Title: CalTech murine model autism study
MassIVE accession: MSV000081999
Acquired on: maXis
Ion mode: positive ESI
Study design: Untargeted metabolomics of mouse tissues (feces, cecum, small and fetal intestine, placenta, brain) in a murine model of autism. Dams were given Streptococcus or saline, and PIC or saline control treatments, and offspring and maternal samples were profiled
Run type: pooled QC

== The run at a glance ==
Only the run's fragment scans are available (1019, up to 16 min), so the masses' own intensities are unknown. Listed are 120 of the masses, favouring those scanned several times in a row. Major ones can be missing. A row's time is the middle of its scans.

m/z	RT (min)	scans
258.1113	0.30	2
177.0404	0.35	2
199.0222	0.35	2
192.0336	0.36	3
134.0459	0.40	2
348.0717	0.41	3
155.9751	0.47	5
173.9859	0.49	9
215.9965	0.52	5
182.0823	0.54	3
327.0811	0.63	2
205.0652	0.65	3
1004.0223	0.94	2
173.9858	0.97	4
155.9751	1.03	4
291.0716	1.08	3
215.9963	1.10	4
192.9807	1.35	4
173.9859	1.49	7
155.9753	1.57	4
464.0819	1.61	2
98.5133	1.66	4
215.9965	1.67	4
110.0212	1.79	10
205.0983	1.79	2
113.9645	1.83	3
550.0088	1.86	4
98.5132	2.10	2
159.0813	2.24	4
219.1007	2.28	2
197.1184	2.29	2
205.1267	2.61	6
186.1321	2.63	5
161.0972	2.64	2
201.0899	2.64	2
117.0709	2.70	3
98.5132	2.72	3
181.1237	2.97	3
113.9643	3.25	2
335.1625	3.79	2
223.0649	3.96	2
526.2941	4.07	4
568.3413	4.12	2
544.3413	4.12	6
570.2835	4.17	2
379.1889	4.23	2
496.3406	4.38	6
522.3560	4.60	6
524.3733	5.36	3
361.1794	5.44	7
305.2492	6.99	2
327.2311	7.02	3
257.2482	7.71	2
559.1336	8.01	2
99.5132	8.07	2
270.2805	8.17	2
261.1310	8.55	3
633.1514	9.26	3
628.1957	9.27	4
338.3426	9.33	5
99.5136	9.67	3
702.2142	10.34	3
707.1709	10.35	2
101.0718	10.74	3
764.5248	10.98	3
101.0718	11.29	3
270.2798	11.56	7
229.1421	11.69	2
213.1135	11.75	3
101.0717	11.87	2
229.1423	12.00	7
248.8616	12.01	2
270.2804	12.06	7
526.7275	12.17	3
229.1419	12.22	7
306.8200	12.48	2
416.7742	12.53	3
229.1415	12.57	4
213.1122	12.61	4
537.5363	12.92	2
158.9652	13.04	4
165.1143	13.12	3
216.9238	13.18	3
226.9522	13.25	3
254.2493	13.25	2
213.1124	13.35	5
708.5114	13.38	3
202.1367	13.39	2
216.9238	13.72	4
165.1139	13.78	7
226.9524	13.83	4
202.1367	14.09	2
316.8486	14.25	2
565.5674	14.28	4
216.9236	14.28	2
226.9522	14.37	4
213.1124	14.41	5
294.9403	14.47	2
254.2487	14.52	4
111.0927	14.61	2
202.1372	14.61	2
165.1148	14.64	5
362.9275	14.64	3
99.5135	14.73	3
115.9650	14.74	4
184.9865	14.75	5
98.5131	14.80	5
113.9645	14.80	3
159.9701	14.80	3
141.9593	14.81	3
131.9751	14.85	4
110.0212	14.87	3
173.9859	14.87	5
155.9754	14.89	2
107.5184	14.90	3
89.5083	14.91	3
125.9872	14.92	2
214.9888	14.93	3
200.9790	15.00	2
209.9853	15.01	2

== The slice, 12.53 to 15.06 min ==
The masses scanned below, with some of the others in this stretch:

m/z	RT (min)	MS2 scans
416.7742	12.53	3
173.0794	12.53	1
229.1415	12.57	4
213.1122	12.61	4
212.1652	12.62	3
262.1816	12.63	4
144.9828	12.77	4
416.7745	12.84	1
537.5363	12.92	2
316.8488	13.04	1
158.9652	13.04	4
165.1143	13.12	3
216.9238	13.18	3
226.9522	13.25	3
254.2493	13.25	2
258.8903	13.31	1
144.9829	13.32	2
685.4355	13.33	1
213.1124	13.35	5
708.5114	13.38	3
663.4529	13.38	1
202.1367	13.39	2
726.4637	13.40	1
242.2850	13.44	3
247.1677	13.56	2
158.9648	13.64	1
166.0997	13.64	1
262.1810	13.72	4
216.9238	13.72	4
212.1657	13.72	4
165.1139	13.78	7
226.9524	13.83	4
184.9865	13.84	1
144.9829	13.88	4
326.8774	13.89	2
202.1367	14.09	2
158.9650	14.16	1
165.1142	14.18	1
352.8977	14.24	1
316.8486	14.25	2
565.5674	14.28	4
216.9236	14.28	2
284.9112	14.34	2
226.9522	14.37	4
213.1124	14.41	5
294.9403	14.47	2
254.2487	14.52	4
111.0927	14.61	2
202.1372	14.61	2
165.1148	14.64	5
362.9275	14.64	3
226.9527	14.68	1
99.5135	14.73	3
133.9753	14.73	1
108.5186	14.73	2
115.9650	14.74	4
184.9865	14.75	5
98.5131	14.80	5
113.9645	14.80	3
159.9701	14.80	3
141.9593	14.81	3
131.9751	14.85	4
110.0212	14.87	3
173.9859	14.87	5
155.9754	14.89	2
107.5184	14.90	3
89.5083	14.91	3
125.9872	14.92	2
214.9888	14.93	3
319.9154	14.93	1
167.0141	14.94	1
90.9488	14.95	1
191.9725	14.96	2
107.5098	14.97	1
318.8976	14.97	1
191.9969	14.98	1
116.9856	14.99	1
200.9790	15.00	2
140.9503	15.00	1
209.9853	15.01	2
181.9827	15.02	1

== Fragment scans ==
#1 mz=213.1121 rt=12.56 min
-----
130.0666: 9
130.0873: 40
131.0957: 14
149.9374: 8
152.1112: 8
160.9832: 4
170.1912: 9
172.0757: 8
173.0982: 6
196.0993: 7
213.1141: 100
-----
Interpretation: No formula scored well. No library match.

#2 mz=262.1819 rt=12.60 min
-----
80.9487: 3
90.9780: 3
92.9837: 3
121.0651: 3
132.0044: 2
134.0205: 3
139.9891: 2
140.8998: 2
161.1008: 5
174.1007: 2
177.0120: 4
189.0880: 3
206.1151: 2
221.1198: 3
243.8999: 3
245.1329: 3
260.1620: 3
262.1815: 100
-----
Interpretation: Tentative composition C16H24NO2+. A better scan would help confirm this.

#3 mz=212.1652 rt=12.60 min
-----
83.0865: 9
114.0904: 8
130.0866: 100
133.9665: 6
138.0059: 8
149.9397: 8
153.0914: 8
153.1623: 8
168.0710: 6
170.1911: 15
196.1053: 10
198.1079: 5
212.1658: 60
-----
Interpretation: Tentative composition C12H22NO2+. Confidence 0.61.
Peaks:
- 212.1658: precursor
- 153.1623: C11H21+ (CHNO2 lost)
- 153.0914: C9H13O2+ (C3H9N lost)
- 130.0866: C6H12NO2+ (C6H10 lost)
- 114.0904: C6H12NO+ (C6H10O lost)
- 83.0865: C6H11+

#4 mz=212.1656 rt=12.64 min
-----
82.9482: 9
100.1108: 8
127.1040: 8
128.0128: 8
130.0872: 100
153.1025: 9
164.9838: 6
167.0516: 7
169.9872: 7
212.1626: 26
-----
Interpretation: Likely formula C12H21NO2 ([M+H]+, ion C12H22NO2+). A better scan would help confirm this. Confidence 0.78.
Structure candidates for C12H21NO2 [M+H]+, most likely first:
- 1-(cyclohexylamino)cyclopentane-1-carboxylic acid, O=C(O)C1(NC2CCCCC2)CCCC1, p=0.12
- cyclohexyl piperidine-2-carboxylate, O=C(OC1CCCCC1)C1CCCCN1, p=0.03
- cyclohexyl piperidine-1-carboxylate, O=C(OC1CCCCC1)N1CCCCC1, p=0.03
- not listed, p=0.82
Peaks:
- 212.1626: precursor
- 130.0872: C6H12NO2+ (C6H10 lost)
- 100.1108: C6H14N+

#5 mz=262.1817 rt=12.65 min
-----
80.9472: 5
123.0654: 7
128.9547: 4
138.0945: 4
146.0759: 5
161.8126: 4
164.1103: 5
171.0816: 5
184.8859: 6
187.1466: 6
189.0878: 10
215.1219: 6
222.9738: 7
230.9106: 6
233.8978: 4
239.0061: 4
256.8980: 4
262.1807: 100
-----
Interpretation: Tentative composition C16H24NO2+. A better scan would help confirm this.

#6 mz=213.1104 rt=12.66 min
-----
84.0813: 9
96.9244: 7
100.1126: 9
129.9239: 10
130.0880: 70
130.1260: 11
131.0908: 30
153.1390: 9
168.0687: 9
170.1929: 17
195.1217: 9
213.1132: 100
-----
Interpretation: No formula scored well. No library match.

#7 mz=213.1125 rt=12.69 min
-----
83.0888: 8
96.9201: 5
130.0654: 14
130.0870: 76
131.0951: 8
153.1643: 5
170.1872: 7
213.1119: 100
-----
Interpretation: No formula scored well. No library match.

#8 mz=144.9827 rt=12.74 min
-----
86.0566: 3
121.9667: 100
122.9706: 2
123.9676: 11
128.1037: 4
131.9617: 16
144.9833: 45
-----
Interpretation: Likely inorganic or metal-containing ion. A better scan would help confirm this. Confidence 0.77.

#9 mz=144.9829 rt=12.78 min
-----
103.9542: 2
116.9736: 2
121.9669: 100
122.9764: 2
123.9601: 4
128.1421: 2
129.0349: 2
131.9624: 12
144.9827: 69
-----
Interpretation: Likely inorganic or metal-containing ion. Confidence 0.80.

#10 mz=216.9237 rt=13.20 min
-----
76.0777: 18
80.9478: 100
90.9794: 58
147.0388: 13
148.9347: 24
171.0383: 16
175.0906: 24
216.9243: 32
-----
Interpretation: Probably not a sample metabolite as such: salt cluster ion, C2O2ClF3Na3+. Confidence 0.97.

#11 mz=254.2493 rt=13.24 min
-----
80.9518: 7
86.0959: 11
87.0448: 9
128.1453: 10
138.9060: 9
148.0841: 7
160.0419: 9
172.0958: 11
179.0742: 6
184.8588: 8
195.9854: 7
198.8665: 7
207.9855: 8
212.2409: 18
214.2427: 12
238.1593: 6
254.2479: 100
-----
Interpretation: Tentative composition C16H32NO+. A better scan would help confirm this.

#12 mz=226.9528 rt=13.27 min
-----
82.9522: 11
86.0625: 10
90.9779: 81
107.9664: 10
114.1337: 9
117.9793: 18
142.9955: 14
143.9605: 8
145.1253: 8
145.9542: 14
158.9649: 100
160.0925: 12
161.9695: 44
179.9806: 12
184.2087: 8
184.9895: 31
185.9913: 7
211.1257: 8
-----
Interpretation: Likely salt cluster ion. Confidence 0.80.

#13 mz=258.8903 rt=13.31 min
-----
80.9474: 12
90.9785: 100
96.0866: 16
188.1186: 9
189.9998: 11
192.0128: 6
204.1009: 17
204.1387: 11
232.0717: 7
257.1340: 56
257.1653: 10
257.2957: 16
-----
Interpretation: Probably not a sample metabolite as such: salt cluster ion, CH5O4Cl2Na3K+. A better scan would help confirm this. Confidence 0.94.

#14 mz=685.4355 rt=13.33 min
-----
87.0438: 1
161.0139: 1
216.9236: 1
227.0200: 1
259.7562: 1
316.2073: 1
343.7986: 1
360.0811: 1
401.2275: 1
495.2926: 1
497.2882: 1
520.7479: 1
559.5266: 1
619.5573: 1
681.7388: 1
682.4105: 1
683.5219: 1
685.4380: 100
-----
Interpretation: The ion is C42H63NaO4P+. This ion alone may not settle the call.

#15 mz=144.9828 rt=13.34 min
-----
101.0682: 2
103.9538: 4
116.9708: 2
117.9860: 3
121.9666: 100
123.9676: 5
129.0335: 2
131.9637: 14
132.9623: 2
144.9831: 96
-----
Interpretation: Likely inorganic or metal-containing ion. Confidence 0.80.

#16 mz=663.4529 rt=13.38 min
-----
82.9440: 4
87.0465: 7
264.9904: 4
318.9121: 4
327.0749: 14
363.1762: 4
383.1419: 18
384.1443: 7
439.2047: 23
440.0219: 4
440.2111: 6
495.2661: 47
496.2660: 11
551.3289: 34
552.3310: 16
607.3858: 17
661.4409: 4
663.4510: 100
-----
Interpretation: Formula C42H63O4P, ion [M+H]+. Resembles Tris(2,4-di-tert-butylphenyl)phosphate (CC(C)(C)c1ccc(OP(=O)(Oc2ccc(C(C)(C)C)cc2C(C)(C)C)Oc2ccc(C(C)(C)C)cc2C(C)(C)C)c(C(C)(C)C)c1) but not peak for peak; possibly an isomer. Belongs to Organic acids and derivatives > Organic phosphoric acids and derivatives.
Peaks:
- 663.4510: precursor
- 551.3289: C34H48O4P+
- 495.2661: C30H40O4P+
- 439.2047: C26H32O4P+
- 383.1419: C22H24O4P+
- 327.0749: C18H16O4P+

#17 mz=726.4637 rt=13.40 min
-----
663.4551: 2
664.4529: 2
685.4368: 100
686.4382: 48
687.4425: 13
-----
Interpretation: Tentative formulas, best first: C35H68NO14+ 0.15. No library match.

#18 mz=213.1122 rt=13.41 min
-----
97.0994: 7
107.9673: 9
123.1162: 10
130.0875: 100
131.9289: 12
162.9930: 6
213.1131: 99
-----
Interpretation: Tentative composition C12H13N4+. A better scan would help confirm this.

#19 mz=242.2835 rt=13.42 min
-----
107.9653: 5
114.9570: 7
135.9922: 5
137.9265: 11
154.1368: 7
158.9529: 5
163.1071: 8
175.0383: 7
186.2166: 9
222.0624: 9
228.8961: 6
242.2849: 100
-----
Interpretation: Tentative composition C16H36N+.

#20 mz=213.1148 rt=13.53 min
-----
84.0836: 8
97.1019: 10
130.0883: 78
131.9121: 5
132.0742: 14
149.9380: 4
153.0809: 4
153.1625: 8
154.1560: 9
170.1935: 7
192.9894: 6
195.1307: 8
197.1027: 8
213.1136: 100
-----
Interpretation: Tentative composition C12H13N4+. A better scan would help confirm this.

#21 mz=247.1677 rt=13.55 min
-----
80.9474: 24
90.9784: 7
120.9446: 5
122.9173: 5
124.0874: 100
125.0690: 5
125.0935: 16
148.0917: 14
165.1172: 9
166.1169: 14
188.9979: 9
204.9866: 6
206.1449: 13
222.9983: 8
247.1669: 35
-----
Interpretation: Tentative composition C12H19N6+. A better scan would help confirm this. Confidence 0.88.
Peaks:
- 247.1669: precursor
- 124.0874: C6H10N3+

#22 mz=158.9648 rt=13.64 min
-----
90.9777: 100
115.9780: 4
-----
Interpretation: Likely salt cluster ion. A better scan would help confirm this. Confidence 0.88.

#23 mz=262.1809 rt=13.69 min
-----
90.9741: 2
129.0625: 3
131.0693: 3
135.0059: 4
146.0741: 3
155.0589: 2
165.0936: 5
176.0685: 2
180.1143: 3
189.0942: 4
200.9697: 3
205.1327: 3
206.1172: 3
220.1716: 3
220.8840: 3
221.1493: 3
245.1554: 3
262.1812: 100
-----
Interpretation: Tentative composition C16H24NO2+. A better scan would help confirm this.

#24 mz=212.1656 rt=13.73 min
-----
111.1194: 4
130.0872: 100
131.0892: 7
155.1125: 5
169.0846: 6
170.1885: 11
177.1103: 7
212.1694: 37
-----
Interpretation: Likely formula C12H21NO2 ([M+H]+, ion C12H22NO2+). Confidence 0.83.
Peaks:
- 130.0872: C6H12NO2+ (C6H10 lost)

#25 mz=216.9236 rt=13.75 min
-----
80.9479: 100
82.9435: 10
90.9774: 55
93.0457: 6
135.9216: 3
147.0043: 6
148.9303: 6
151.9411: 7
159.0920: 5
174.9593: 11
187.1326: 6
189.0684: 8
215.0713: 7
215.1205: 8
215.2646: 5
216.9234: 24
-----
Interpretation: Probably not a sample metabolite as such: salt cluster ion, C2O2ClF3Na3+. A better scan would help confirm this. Confidence 0.95.

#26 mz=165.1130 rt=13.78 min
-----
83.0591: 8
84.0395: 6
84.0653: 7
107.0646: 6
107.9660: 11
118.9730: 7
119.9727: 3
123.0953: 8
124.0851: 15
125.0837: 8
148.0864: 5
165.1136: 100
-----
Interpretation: Tentative composition C8H13N4+.

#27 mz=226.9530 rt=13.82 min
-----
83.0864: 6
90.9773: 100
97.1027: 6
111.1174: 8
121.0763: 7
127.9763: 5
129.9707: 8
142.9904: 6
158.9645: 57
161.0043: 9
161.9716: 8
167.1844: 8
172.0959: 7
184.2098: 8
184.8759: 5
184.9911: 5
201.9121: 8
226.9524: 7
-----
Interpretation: Likely salt cluster ion. Confidence 0.97.

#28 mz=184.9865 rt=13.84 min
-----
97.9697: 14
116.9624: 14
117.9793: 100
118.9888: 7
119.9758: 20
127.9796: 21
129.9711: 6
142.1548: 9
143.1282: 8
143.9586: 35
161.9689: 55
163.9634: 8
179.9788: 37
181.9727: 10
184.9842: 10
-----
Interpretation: Likely inorganic or metal-containing ion. Confidence 0.80.

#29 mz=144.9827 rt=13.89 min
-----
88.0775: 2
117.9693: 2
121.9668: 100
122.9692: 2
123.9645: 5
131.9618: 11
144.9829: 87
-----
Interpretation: Likely inorganic or metal-containing ion. A better scan would help confirm this. Confidence 0.76.

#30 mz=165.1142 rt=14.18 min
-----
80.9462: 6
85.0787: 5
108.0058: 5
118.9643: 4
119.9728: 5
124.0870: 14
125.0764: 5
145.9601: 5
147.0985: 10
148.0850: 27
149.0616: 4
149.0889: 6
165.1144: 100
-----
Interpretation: Tentative composition C8H13N4+. A better scan would help confirm this.

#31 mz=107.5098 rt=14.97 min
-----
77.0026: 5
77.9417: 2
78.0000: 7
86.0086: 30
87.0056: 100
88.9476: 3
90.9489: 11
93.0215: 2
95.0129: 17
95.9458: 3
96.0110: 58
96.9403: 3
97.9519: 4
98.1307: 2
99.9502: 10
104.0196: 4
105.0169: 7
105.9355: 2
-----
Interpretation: No formula scored well. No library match.

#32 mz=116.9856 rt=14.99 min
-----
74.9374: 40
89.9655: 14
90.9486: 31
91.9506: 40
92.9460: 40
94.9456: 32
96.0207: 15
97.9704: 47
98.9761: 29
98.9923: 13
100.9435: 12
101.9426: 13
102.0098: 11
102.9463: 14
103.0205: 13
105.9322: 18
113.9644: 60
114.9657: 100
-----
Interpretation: Neutral losses: C3H6 to 74.9374. No formula scored well. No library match.

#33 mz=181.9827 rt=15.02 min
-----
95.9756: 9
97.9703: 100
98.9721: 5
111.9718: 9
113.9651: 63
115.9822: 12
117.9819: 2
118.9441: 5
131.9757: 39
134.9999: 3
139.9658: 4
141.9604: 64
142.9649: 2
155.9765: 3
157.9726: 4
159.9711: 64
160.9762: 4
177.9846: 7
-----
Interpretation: Likely inorganic or metal-containing ion. Confidence 0.80.

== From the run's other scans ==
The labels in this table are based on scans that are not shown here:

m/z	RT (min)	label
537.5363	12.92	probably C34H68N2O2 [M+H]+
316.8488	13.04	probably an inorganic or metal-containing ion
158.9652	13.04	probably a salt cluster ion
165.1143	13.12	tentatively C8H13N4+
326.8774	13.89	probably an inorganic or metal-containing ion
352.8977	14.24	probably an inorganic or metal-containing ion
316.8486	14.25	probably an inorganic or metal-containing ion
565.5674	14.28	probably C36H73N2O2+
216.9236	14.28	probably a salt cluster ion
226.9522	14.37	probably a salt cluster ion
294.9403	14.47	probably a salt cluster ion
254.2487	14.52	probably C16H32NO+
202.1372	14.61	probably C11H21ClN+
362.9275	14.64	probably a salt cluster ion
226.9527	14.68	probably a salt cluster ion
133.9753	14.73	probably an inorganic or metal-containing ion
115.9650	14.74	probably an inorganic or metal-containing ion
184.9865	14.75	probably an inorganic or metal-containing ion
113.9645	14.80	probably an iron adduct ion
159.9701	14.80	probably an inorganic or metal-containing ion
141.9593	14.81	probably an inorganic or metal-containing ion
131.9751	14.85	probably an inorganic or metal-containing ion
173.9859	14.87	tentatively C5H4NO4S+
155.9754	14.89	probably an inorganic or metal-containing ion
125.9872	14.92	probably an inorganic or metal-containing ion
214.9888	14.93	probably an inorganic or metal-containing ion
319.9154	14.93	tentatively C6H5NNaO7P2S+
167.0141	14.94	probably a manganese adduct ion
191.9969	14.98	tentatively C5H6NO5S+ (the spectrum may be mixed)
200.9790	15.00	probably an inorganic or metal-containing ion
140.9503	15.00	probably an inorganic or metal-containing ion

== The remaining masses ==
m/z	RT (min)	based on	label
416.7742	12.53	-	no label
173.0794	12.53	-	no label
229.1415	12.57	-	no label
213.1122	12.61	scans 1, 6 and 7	no label
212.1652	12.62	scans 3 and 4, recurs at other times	probably C12H21NO2 [M+H]+ (perhaps background, or a peak's tail)
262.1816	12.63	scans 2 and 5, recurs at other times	tentatively C16H24NO2+ (perhaps background, or a peak's tail)
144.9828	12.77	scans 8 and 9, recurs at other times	probably an inorganic or metal-containing ion (perhaps background, or a peak's tail)
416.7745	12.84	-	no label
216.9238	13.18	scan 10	probably a salt cluster ion
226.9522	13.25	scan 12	probably a salt cluster ion
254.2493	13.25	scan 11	tentatively C16H32NO+
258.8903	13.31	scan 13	probably a salt cluster ion
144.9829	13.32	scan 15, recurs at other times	probably an inorganic or metal-containing ion (perhaps background, or a peak's tail)
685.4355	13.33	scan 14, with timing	probably [M+Na]+ of the molecule that gives 663.4529 (tentatively Tris(2,4-di-tert-butylphenyl)phosphate or an isomer), usually a lab contaminant
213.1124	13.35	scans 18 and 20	tentatively C12H13N4+
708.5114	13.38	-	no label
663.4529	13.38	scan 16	tentatively Tris(2,4-di-tert-butylphenyl)phosphate or an isomer, C42H63O4P [M+H]+, usually a lab contaminant
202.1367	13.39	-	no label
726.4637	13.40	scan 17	no label
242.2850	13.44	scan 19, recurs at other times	tentatively C16H36N+ (perhaps background, or a peak's tail)
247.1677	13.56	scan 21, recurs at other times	tentatively C12H19N6+ (perhaps background, or a peak's tail)
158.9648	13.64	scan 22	probably a salt cluster ion
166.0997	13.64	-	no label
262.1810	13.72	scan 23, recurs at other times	tentatively C16H24NO2+ (perhaps background, or a peak's tail)
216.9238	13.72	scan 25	probably a salt cluster ion
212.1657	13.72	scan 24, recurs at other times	probably C12H21NO2 [M+H]+ (perhaps background, or a peak's tail)
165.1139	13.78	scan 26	tentatively C8H13N4+
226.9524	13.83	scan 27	probably a salt cluster ion
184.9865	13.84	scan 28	probably an inorganic or metal-containing ion
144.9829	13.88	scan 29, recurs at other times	probably an inorganic or metal-containing ion (perhaps background, or a peak's tail)
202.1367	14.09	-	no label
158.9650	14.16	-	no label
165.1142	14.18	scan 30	tentatively C8H13N4+
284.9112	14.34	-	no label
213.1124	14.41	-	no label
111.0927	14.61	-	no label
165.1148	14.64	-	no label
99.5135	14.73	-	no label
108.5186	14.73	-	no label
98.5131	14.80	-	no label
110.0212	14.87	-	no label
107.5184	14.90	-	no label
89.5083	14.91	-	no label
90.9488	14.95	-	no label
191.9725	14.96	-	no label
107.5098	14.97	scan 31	no label
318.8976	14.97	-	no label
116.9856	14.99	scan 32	no label
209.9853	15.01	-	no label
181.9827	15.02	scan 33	probably an inorganic or metal-containing ion

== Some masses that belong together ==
- At 13.38 min, 2 masses probably come from one molecule, tentatively Tris(2,4-di-tert-butylphenyl)phosphate or an isomer (C42H63O4P), usually a lab contaminant: 663.4529 [M+H]+ and 685.4355 [M+Na]+.